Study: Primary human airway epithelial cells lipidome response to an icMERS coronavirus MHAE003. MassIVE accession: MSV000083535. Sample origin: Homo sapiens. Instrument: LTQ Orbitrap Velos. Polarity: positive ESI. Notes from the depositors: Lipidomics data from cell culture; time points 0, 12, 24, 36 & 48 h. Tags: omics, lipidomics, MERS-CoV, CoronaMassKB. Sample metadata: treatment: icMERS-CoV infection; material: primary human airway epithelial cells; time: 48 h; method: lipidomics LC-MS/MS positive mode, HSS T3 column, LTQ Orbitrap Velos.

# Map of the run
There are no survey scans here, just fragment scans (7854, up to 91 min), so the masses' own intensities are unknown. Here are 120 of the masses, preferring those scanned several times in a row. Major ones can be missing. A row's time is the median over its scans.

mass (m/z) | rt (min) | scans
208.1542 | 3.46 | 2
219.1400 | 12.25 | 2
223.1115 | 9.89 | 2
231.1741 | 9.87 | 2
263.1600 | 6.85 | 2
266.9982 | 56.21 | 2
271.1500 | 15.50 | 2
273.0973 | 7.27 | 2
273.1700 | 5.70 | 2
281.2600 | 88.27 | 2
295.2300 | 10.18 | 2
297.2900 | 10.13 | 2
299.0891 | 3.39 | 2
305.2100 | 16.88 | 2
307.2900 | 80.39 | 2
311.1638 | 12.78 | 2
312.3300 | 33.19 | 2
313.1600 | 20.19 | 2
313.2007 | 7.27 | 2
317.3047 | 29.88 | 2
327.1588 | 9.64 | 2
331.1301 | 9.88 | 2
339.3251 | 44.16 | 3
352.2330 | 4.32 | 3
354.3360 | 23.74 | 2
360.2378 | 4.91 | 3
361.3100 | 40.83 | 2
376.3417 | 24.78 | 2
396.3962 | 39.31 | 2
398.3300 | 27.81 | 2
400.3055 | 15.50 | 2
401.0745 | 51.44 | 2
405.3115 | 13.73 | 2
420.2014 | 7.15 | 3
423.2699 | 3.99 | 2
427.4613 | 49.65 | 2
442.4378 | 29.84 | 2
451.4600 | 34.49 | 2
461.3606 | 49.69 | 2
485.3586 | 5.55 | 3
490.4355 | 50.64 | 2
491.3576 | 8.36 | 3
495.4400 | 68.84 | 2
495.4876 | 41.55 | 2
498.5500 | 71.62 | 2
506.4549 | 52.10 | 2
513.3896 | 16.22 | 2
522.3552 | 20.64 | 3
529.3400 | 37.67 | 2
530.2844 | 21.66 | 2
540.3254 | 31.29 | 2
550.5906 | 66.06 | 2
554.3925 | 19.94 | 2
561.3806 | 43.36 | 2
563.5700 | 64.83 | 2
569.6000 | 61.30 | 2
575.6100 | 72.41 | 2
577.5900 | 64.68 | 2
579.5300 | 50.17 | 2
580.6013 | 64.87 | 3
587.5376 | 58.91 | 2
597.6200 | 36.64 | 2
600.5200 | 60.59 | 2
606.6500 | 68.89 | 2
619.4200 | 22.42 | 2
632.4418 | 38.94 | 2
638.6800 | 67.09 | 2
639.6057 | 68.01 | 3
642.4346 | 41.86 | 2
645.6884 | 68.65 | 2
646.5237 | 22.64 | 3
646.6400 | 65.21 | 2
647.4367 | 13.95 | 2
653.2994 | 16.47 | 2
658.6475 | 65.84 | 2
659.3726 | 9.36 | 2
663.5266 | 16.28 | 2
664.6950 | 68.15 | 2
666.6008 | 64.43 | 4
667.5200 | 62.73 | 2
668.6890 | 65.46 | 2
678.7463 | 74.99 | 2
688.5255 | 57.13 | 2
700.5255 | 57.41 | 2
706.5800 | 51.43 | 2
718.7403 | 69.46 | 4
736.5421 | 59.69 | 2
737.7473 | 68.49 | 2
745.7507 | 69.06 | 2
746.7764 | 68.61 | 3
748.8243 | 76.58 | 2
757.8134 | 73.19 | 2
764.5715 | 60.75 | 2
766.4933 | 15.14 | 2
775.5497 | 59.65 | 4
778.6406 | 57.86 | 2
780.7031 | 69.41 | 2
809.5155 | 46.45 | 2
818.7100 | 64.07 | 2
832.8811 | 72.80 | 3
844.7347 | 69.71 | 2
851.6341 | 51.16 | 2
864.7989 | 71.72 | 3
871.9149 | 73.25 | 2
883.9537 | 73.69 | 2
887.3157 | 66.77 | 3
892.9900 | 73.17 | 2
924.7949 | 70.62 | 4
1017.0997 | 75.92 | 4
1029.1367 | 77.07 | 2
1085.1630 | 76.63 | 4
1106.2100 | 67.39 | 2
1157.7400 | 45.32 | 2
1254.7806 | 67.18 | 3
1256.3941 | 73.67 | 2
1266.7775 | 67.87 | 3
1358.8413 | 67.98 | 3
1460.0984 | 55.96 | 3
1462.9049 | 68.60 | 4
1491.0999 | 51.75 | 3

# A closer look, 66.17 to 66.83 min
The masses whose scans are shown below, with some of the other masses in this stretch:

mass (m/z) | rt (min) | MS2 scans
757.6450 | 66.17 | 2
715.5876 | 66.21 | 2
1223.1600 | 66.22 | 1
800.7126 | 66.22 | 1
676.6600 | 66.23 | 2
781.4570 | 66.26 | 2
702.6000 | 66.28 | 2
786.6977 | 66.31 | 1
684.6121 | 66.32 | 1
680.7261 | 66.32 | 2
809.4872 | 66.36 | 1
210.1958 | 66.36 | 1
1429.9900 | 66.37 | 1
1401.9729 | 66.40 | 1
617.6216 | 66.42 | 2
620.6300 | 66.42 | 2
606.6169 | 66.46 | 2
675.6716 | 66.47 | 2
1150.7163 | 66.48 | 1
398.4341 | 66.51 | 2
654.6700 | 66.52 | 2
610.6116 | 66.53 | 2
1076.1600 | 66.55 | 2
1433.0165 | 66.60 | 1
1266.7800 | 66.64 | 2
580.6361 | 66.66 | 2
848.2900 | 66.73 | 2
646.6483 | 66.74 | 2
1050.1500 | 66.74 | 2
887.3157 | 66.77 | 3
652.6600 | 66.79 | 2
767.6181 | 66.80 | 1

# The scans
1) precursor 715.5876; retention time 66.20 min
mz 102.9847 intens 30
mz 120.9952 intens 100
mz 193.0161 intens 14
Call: Tentative formulas, best first: C42H83O6S+ 0.10. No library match.

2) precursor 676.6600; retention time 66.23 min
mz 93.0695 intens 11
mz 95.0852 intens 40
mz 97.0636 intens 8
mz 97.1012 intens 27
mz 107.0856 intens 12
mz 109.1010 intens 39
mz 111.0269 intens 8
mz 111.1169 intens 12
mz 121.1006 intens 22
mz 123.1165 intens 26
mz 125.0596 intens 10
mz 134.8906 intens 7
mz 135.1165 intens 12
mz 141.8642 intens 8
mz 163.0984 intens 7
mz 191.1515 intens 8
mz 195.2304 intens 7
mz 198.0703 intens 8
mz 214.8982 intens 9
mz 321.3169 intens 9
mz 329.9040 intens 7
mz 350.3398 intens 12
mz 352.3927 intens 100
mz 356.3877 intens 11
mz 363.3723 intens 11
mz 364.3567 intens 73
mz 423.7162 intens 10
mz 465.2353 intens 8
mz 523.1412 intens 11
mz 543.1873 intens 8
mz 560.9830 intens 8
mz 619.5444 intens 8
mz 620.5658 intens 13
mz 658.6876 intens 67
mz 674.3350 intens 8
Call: Likely formula C44H85NO3 ([M+H]+, ion C44H86NO3+). Class: Sphingolipids.
Assigned peaks:
  93.0695 C7H9+
  95.0852 C7H11+
  97.0636 C6H9O+
  97.1012 C7H13+
  107.0856 C8H11+
  109.1010 C8H13+
  111.1169 C8H15+
  121.1006 C9H13+
  123.1165 C9H15+
  125.0596 C7H9O2+
  135.1165 C10H15+
  350.3398 C23H44NO+
  352.3927 C24H50N+
  356.3877 C23H50NO+
  364.3567 C24H46NO+

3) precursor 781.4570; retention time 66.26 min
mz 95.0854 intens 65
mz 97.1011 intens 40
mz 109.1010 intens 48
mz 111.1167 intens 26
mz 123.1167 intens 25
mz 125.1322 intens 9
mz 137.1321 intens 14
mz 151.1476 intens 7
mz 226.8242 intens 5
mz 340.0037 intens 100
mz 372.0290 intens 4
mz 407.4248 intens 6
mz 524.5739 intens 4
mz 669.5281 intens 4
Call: Fragments with one fitting formula: 151.1476 C11H19+, 137.1321 C10H17+, 125.1322 C9H17+, 123.1167 C9H15+, 111.1167 C8H15+, 109.1010 C8H13+, 97.1011 C7H13+, 95.0854 C7H11+. No confident formula. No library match.

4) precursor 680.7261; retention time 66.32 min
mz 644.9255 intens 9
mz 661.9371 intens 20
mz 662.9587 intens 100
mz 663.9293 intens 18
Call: Reads as inorganic or metal-containing ion.

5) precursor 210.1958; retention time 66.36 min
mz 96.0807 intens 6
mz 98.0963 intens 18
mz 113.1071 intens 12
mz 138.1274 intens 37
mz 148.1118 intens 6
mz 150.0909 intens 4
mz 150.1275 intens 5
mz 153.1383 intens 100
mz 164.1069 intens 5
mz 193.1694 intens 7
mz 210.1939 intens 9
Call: Likely formula C12H23N3 ([M+H]+, ion C12H24N3+).
Assigned peaks:
  96.0807 C6H10N+
  98.0963 C6H12N+
  113.1071 C6H13N2+
  138.1274 C9H16N+
  150.1275 C10H16N+
  153.1383 C9H17N2+
  193.1694 C12H21N2+
  210.1939 C12H24N3+ precursor

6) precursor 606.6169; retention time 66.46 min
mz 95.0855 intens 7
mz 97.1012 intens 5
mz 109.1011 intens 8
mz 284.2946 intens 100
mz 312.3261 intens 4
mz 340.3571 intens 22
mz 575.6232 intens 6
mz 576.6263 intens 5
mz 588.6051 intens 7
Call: Likely formula C40H79NO2 ([M+H]+, ion C40H80NO2+).
Structure candidates for C40H79NO2 [M+H]+, most likely first:
  N-octadecanoyldocosanamide, CCCCCCCCCCCCCCCCCCCCCC(=O)NC(=O)CCCCCCCCCCCCCCCCC (0.14)
  N-[(E,2S,3R)-3-hydroxyoctadec-4-en-2-yl]docosanamide, CCCCCCCCCCCCCC=CC(O)C(C)NC(=O)CCCCCCCCCCCCCCCCCCCCC (0.06)
  CCCCCCCCCCCCCC=CCC(CO)NC(=O)CCCCCCCCCCCCCCCCCCCCC (in silico) (0.03)
  none of these (0.77)
Assigned peaks:
  95.0855 C7H11+
  97.1012 C7H13+
  109.1011 C8H13+
  284.2946 C18H38NO+
  312.3261 C20H42NO+
  340.3571 C22H46NO+
  588.6051 C40H78NO+

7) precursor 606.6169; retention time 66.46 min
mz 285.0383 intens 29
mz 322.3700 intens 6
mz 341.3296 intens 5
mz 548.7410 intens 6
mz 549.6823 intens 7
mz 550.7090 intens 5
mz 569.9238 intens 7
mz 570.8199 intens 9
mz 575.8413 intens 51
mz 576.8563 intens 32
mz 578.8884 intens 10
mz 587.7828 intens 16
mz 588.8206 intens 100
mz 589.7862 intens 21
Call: Tentative composition C40H80NO2+. This scan alone may not settle the call.

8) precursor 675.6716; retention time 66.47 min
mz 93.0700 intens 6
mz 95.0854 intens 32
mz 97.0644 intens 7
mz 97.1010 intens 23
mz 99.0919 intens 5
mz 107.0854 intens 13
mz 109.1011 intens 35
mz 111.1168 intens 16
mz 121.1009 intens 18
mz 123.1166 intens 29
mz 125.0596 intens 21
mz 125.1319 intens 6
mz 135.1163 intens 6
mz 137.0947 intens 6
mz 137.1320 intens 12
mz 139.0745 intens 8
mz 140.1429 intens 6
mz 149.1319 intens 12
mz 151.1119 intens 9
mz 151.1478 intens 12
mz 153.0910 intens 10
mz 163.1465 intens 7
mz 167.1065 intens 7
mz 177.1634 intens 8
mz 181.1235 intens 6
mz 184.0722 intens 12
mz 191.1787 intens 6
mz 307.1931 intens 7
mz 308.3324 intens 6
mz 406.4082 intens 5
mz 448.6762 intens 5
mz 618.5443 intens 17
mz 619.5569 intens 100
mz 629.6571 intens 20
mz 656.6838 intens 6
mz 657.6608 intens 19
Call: Mass differences fit H2O to 657.6608. Fragments with one fitting formula: 151.1478 C11H19+, 151.1119 C10H15O+, 149.1319 C11H17+, 140.1429 C9H18N+, 137.1320 C10H17+, 135.1163 C10H15+, 125.1319 C9H17+, 123.1166 C9H15+, 121.1009 C9H13+, 111.1168 C8H15+, 109.1011 C8H13+, 107.0854 C8H11+, 97.1010 C7H13+, 95.0854 C7H11+, 93.0700 C7H9+. No confident formula. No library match.

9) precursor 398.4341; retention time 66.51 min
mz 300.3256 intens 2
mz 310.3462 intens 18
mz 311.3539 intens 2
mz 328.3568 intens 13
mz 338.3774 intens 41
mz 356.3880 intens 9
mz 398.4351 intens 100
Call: Likely formula C26H55NO ([M+H]+, ion C26H56NO+).
Structure candidates for C26H55NO [M+H]+, most likely first:
  N,N-dibutyloctadecan-1-amine oxide, CCCCCCCCCCCCCCCCCC[N+]([O-])(CCCC)CCCC (0.07)
  N,N-di(propan-2-yl)icosan-1-amine oxide, CCCCCCCCCCCCCCCCCCCC[N+]([O-])(C(C)C)C(C)C (0.04)
  none of these (0.89)
Assigned peaks:
  300.3256 C19H42NO+
  310.3462 C21H44N+
  328.3568 C21H46NO+
  338.3774 C23H48N+
  356.3880 C23H50NO+
  398.4351 C26H56NO+ precursor

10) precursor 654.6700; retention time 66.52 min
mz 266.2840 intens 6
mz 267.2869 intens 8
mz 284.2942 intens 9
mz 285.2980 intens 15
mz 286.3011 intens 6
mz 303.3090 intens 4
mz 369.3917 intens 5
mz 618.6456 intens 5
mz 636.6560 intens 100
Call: Reads as inorganic or metal-containing ion. This scan alone may not settle the call.

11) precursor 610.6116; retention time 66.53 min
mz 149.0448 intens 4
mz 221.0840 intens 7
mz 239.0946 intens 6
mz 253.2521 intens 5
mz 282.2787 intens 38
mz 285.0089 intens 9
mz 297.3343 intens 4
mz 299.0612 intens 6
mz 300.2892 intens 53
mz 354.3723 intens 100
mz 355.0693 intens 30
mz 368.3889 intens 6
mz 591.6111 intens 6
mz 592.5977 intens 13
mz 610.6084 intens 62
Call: Lipid Cer 39:0;O2 (C39H79NO3, [M+H]+); chains and positions are not fixed.
Assigned peaks:
  253.2521 C17H33O+
  282.2787 C18H36NO+
  300.2892 C18H38NO2+
  354.3723 C23H48NO+
  368.3889 C24H50NO+
  610.6084 C39H80NO3+ precursor

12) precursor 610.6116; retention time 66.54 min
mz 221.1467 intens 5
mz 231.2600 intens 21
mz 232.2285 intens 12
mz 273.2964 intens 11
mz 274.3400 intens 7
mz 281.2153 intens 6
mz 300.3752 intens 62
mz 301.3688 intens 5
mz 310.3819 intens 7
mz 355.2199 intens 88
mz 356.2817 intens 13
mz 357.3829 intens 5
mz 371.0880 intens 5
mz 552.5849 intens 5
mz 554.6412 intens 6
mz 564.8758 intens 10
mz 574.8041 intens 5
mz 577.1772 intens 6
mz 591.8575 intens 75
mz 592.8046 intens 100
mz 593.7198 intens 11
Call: Ion formula C39H80NO3+; adduct and structure open. This scan alone may not settle the call.

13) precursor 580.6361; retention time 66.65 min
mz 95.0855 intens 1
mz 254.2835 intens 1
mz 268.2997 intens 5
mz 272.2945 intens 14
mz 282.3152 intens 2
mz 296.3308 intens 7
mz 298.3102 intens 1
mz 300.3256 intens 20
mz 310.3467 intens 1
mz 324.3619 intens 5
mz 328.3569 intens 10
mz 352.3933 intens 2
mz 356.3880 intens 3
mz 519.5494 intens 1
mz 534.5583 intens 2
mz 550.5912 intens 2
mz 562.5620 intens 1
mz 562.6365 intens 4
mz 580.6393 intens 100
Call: Likely formula C39H81NO ([M+H]+, ion C39H82NO+).
Assigned peaks:
  95.0855 C7H11+
  254.2835 C17H36N+
  268.2997 C18H38N+
  272.2945 C17H38NO+
  282.3152 C19H40N+
  296.3308 C20H42N+
  298.3102 C19H40NO+
  300.3256 C19H42NO+
  310.3467 C21H44N+
  324.3619 C22H46N+
  328.3569 C21H46NO+
  352.3933 C24H50N+
  356.3880 C23H50NO+
  550.5912 C37H76NO+
  580.6393 C39H82NO+ precursor

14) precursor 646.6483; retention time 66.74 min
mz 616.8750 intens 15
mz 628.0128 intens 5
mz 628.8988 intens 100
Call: Tentative composition C43H84NO2+. This scan alone may not settle the call. Much of the strong signal is not assigned to this ion.

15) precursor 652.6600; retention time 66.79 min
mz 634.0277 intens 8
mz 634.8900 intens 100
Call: Ion formula C42H86NO3+; adduct and structure open. This scan alone may not settle the call.

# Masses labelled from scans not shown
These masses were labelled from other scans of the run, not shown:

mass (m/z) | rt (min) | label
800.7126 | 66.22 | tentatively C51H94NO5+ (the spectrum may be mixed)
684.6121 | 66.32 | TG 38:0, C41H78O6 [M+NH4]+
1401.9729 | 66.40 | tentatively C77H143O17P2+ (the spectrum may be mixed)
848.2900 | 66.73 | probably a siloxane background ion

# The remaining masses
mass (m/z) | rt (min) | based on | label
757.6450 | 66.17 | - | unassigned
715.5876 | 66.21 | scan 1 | unassigned
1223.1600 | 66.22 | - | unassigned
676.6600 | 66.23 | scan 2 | probably C44H85NO3 [M+H]+
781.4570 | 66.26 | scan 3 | unassigned
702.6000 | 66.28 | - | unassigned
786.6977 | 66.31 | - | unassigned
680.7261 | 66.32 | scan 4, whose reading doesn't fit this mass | unassigned
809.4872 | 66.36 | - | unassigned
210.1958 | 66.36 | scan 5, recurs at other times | probably C12H23N3 [M+H]+ (perhaps background, or a peak's tail)
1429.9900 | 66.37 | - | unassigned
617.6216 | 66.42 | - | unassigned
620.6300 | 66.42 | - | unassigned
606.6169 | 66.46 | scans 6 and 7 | probably C40H79NO2 [M+H]+
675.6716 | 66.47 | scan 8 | unassigned
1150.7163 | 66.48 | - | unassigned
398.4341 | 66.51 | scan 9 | probably C26H55NO [M+H]+
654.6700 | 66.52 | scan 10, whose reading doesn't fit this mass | unassigned
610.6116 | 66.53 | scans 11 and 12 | Cer 39:0;O2, C39H79NO3 [M+H]+
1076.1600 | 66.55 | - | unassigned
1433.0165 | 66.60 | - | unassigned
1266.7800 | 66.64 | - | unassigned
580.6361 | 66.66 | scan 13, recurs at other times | probably C39H81NO [M+H]+ (perhaps background, or a peak's tail)
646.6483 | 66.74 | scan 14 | tentatively C43H84NO2+ (the spectrum may be mixed)
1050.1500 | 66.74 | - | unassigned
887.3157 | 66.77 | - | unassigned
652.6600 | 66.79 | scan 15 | probably C42H86NO3+
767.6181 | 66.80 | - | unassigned